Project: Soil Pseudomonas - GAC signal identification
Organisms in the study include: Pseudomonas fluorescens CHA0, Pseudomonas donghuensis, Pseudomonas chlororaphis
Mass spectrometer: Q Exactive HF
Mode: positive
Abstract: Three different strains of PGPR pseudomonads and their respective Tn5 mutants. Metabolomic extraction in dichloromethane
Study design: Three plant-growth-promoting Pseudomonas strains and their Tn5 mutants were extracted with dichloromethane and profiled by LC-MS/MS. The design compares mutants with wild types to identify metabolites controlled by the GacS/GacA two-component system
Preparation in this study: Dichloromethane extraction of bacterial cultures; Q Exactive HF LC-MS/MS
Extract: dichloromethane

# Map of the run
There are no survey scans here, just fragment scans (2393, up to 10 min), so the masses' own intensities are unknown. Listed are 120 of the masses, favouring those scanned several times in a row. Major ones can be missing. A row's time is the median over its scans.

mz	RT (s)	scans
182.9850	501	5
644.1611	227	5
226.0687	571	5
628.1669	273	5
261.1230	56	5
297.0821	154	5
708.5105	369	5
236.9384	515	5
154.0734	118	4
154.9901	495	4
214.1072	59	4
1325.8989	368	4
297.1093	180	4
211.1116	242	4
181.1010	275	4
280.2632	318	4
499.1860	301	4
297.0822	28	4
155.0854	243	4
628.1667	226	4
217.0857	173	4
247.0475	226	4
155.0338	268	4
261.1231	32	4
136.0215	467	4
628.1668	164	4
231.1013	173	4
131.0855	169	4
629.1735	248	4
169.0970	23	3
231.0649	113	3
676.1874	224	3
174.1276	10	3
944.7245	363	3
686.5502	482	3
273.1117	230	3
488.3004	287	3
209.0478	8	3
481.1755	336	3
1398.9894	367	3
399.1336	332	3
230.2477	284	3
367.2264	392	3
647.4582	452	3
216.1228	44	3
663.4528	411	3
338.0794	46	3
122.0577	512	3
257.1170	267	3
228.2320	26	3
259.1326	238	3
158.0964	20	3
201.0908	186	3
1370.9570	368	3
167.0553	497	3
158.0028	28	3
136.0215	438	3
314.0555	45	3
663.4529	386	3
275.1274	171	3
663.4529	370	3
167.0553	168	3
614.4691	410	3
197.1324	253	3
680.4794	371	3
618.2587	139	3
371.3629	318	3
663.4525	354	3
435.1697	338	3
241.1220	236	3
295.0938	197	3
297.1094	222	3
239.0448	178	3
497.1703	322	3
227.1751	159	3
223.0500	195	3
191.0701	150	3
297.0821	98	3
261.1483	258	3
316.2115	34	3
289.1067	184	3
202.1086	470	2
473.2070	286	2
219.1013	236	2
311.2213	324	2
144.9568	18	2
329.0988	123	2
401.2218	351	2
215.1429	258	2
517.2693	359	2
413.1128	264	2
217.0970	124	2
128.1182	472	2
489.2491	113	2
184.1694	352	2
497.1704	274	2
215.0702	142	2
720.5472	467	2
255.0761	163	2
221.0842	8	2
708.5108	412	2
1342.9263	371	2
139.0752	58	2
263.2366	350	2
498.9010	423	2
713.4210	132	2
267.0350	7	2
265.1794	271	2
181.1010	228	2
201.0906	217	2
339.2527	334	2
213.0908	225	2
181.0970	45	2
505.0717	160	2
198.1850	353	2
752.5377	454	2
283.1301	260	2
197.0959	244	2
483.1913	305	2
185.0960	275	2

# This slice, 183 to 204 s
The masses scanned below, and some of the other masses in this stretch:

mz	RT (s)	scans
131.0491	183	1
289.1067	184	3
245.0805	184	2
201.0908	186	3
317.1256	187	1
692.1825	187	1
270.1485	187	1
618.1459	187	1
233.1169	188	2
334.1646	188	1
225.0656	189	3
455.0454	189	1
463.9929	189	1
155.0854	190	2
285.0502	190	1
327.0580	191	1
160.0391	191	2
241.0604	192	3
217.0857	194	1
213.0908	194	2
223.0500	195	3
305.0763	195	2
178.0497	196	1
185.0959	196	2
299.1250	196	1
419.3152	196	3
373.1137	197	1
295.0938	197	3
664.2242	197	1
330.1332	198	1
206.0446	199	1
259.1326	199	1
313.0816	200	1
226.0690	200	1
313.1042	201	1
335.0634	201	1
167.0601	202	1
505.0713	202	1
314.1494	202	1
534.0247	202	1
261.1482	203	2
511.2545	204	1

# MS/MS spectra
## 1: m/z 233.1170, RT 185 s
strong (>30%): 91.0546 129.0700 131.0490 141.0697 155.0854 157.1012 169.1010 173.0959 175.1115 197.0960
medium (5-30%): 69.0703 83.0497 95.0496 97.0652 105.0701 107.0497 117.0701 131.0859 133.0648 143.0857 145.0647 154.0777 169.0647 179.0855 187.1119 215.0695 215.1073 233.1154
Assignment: Ion formula C14H17O3+; adduct and structure open. Estimated probability 1.00.
Peak formulas, by exact mass:
- 233.1154: precursor
- 215.1073: C14H15O2+ (H2O lost)
- 197.0960: C14H13O+ (2 H2O lost)
- 187.1119: C13H15O+ (CH2O2 lost)
- 179.0855: C14H11+ (3 H2O lost)
- 175.1115: C12H15O+ (C2H2O2 lost)
- 173.0959: C12H13O+ (C2H4O2 lost)
- 169.1010: C13H13+ (CH2O2 + H2O lost)
- 169.0647: C12H9O+
- 157.1012: C12H13+ (C2H4O3 lost)
- 155.0854: C12H11+ (C2H6O3 lost)
- 154.0777: C12H10+•
- 145.0647: C10H9O+ (C4H8O2 lost)
- 143.0857: C11H11+ (C3H6O3 lost)
- 141.0697: C11H9+ (C3H8O3 lost)
- 133.0648: C9H9O+
- 131.0859: C10H11+
- 131.0490: C9H7O+
- 129.0700: C10H9+
- 117.0701: C9H9+
- 107.0497: C7H7O+
- 105.0701: C8H9+
- 97.0652: C6H9O+
- 95.0496: C6H7O+
- 91.0546: C7H7+
- 83.0497: C5H7O+
- 69.0703: C5H9+

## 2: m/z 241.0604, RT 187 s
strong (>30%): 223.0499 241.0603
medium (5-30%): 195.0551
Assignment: Ion formula C13H9N2O3+; adduct and structure open. Estimated probability 1.00.
Peak formulas, by exact mass:
- 241.0603: precursor
- 223.0499: C13H7N2O2+ (H2O lost)
- 195.0551: C12H7N2O+ (CH2O2 lost)

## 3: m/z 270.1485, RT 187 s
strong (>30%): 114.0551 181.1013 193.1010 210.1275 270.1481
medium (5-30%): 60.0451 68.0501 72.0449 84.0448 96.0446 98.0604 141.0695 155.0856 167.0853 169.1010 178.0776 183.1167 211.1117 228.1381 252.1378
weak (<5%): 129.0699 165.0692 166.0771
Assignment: Ion formula C17H20NO2+; adduct and structure open. Estimated probability 0.99.
Peak formulas, by exact mass:
- 270.1481: precursor
- 252.1378: C17H18NO+ (H2O lost)
- 228.1381: C15H18NO+ (C2H2O lost)
- 211.1117: C15H15O+ (C2H5NO lost)
- 210.1275: C15H16N+ (C2H4O2 lost)
- 193.1010: C15H13+ (C2H7NO2 lost)
- 183.1167: C14H15+ (C3H5NO2 lost)
- 181.1013: C14H13+ (C3H7NO2 lost)
- 178.0776: C14H10+•
- 169.1010: C13H13+
- 167.0853: C13H11+
- 165.0692: C13H9+
- 155.0856: C12H11+
- 141.0695: C11H9+
- 129.0699: C10H9+
- 114.0551: C5H8NO2+
- 98.0604: C5H8NO+
- 96.0446: C5H6NO+
- 84.0448: C4H6NO+
- 72.0449: C3H6NO+
- 68.0501: C4H6N+
- 60.0451: C2H6NO+

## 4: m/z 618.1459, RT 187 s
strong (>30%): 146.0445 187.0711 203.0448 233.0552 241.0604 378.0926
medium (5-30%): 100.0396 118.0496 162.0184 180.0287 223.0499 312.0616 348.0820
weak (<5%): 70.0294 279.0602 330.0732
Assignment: By mass alone: 118.0496 C4H8NO3+, 100.0396 C4H6NO2+.

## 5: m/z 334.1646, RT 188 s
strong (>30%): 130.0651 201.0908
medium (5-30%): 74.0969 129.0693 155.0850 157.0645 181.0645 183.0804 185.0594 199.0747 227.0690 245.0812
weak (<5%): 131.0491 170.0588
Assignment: Tentative composition C18H24NO5+. Estimated probability 0.87.
Peak formulas, by exact mass:
- 245.0812: C14H13O4+ (C4H11NO lost)
- 201.0908: C13H13O2+
- 199.0747: C13H11O2+
- 185.0594: C12H9O2+
- 183.0804: C13H11O+
- 181.0645: C13H9O+
- 157.0645: C11H9O+
- 155.0850: C12H11+
- 131.0491: C9H7O+
- 130.0651: C9H8N+
- 129.0693: C10H9+
- 74.0969: C4H12N+

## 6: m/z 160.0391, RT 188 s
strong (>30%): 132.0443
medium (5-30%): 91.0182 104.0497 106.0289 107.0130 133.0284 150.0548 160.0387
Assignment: Ion formula C9H6NO2+; adduct and structure open. Estimated probability 0.99.
Peak formulas, by exact mass:
- 160.0387: precursor
- 133.0284: C8H5O2+ (HCN lost)
- 132.0443: C8H6NO+ (CO lost)
- 106.0289: C6H4NO+ (C3H2O lost)
- 104.0497: C7H6N+ (C2O2 lost)

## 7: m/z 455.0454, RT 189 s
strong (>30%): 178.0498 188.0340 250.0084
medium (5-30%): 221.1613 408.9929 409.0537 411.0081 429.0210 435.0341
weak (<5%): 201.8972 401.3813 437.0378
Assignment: Tentative formulas, best first: C15H17N2NaO11P+ 0.09.

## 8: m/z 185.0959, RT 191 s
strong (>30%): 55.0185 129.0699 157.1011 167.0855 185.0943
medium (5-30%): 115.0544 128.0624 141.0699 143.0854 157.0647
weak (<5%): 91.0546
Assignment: Ion formula C13H13O+; adduct and structure open. Estimated probability 1.00.
Peak formulas, by exact mass:
- 185.0943: precursor
- 167.0855: C13H11+ (H2O lost)
- 157.1011: C12H13+ (CO lost)
- 157.0647: C11H9O+ (C2H4 lost)
- 143.0854: C11H11+ (C2H2O lost)
- 141.0699: C11H9+ (C2H4O lost)
- 129.0699: C10H9+ (C3H4O lost)
- 115.0544: C9H7+ (C4H6O lost)
- 91.0546: C7H7+ (C6H6O lost)
- 55.0185: C3H3O+

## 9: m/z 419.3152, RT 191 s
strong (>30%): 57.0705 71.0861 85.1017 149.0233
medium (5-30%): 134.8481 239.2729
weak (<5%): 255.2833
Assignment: Likely formula C26H42O4 ([M+H]+, ion C26H43O4+). Estimated probability 0.98. Likely class: Benzene and substituted derivatives.
Peak formulas, by exact mass:
- 239.2729: C17H35+
- 149.0233: C8H5O3+
- 85.1017: C6H13+
- 71.0861: C5H11+
- 57.0705: C4H9+

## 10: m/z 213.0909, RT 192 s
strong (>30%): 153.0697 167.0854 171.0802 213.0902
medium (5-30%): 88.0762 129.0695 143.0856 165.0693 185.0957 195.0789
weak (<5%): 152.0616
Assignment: Ion formula C14H13O2+; adduct and structure open. Estimated probability 1.00.
Peak formulas, by exact mass:
- 213.0902: precursor
- 185.0957: C13H13O+ (CO lost)
- 171.0802: C12H11O+ (C2H2O lost)
- 167.0854: C13H11+ (CH2O2 lost)
- 165.0693: C13H9+ (CH4O2 lost)
- 153.0697: C12H9+ (C2H4O2 lost)
- 143.0856: C11H11+ (C3H2O2 lost)
- 129.0695: C10H9+ (C4H4O2 lost)

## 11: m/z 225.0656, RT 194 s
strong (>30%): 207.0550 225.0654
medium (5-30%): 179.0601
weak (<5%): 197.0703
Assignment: Ion formula C13H9N2O2+; adduct and structure open. Estimated probability 1.00. Likely class: Diazanaphthalenes.
Peak formulas, by exact mass:
- 225.0654: precursor
- 207.0550: C13H7N2O+ (H2O lost)
- 197.0703: C12H9N2O+ (CO lost)
- 179.0601: C12H7N2+ (CH2O2 lost)

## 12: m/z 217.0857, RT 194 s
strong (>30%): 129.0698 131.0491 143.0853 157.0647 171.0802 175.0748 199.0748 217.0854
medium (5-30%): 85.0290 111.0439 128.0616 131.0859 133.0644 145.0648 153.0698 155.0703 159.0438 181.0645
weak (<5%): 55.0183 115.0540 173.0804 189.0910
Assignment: Ion formula C13H13O3+; adduct and structure open. Estimated probability 1.00.
Peak formulas, by exact mass:
- 217.0854: precursor
- 199.0748: C13H11O2+ (H2O lost)
- 189.0910: C12H13O2+ (CO lost)
- 181.0645: C13H9O+ (2 H2O lost)
- 175.0748: C11H11O2+ (C2H2O lost)
- 171.0802: C12H11O+ (CH2O2 lost)
- 159.0438: C10H7O2+ (C3H6O lost)
- 157.0647: C11H9O+ (C2H4O2 lost)
- 153.0698: C12H9+ (CH2O2 + H2O lost)
- 145.0648: C10H9O+ (C3H4O2 lost)
- 143.0853: C11H11+ (C2H2O3 lost)
- 133.0644: C9H9O+ (C4H4O2 lost)
- 131.0859: C10H11+ (C3H2O3 lost)
- 131.0491: C9H7O+ (C4H6O2 lost)
- 129.0698: C10H9+ (C3H4O3 lost)
- 128.0616: C10H8+•
- 115.0540: C9H7+
- 111.0439: C6H7O2+
- 85.0290: C4H5O2+
- 55.0183: C3H3O+

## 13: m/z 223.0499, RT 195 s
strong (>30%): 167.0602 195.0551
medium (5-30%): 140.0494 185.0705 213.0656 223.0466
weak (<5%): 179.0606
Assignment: Likely formula C13H6N2O2 ([M+H]+, ion C13H7N2O2+). Estimated probability 0.86.
Peak formulas, by exact mass:
- 195.0551: C12H7N2O+ (CO lost)
- 179.0606: C12H7N2+ (CO2 lost)
- 167.0602: C11H7N2+ (C2O2 lost)
- 140.0494: C10H6N+ (C3HNO2 lost)
Ranked candidates:
- 6-hydroxyphenazine-1-carboxylic acid, O=C(O)c1cccc2nc3c(O)cccc3nc12 as [M+H-H2O]+, p=0.06
- O=C1OC=c2c1ncc1c2=c2ccccc2=N1 as [M+H]+, p=0.04
- none of these, p=0.90

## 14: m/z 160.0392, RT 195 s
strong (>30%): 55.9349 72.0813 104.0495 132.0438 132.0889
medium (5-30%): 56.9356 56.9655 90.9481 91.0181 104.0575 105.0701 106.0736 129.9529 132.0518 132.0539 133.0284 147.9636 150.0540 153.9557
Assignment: Neutral losses: HCN to 133.0284, CO to 132.0438. By mass alone: 104.0495 C7H6N+.

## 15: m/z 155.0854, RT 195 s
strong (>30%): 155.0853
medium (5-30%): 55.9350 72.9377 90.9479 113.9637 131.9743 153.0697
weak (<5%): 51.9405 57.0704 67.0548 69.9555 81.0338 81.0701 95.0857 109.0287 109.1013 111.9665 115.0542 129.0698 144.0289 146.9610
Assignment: Ion formula C12H11+; adduct and structure open. Possibly formed in the source.

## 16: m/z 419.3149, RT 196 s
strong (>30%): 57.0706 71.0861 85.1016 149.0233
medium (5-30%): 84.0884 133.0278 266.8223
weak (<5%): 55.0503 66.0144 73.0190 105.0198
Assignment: Likely formula C26H42O4 ([M+H]+, ion C26H43O4+). Estimated probability 0.97. Likely class: Benzene and substituted derivatives.
Peak formulas, by exact mass:
- 149.0233: C8H5O3+
- 133.0278: C8H5O2+
- 85.1016: C6H13+
- 71.0861: C5H11+
- 57.0706: C4H9+

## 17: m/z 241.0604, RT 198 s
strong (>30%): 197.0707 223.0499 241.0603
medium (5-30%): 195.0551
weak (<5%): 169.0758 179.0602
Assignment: Ion formula C13H9N2O3+; adduct and structure open. Estimated probability 1.00.
Peak formulas, by exact mass:
- 241.0603: precursor
- 223.0499: C13H7N2O2+ (H2O lost)
- 197.0707: C12H9N2O+ (CO2 lost)
- 195.0551: C12H7N2O+ (CH2O2 lost)
- 179.0602: C12H7N2+ (CH2O3 lost)
- 169.0758: C11H9N2+ (C2O3 lost)

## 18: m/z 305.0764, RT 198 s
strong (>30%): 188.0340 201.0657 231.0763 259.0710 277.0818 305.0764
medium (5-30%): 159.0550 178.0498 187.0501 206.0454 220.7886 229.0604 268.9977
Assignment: Ion formula C14H13N2O6+; adduct and structure open. Estimated probability 1.00.
Peak formulas, by exact mass:
- 305.0764: precursor
- 277.0818: C13H13N2O5+ (CO lost)
- 259.0710: C13H11N2O4+ (CH2O2 lost)
- 231.0763: C12H11N2O3+ (C2H2O3 lost)
- 229.0604: C12H9N2O3+ (C2H4O3 lost)
- 206.0454: C10H8NO4+ (C4H5NO2 lost)
- 201.0657: C11H9N2O2+
- 188.0340: C10H6NO3+
- 187.0501: C10H7N2O2+
- 178.0498: C9H8NO3+
- 159.0550: C9H7N2O+

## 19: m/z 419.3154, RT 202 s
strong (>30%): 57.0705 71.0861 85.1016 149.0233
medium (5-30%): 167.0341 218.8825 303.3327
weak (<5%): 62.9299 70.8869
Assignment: Likely formula C26H42O4 ([M+H]+, ion C26H43O4+). Estimated probability 0.96.
Peak formulas, by exact mass:
- 167.0341: C8H7O4+
- 149.0233: C8H5O3+
- 85.1016: C6H13+
- 71.0861: C5H11+
- 57.0705: C4H9+

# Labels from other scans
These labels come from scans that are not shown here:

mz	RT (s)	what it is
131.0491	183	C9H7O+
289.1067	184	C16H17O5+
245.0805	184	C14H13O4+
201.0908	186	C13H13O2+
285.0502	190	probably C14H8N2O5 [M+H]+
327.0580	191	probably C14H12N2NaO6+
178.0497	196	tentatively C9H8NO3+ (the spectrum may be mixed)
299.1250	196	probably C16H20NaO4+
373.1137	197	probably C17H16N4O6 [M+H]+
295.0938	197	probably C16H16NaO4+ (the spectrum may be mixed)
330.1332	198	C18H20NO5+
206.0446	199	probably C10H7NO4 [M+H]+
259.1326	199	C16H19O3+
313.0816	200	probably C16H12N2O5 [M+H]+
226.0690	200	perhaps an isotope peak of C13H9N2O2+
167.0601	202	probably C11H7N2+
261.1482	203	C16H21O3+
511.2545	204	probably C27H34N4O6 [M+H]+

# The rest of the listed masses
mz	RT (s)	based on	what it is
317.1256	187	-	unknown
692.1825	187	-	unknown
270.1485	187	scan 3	C17H20NO2+
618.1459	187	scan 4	unknown
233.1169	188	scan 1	C14H17O3+
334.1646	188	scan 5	tentatively C18H24NO5+
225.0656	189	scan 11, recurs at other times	C13H9N2O2+ (perhaps background, or a peak's tail)
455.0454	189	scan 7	unknown
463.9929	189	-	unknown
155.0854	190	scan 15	probably C12H11+
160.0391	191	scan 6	C9H6NO2+
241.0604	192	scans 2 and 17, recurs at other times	C13H9N2O3+ (perhaps background, or a peak's tail)
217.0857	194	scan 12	C13H13O3+
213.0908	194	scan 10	C14H13O2+
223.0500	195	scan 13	probably C13H6N2O2 [M+H]+
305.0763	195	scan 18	C14H13N2O6+
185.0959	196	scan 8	C13H13O+
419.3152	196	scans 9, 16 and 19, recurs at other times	probably C26H42O4 [M+H]+ (perhaps background, or a peak's tail)
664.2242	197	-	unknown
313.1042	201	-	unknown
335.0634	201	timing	probably [M+Na]+ of the molecule that gives 313.0816 (C16H12N2O5)
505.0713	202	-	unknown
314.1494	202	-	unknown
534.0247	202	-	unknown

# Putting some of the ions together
- At 200 s, 2 masses probably come from one molecule, C16H12N2O5: 313.0816 [M+H]+ and 335.0634 [M+Na]+.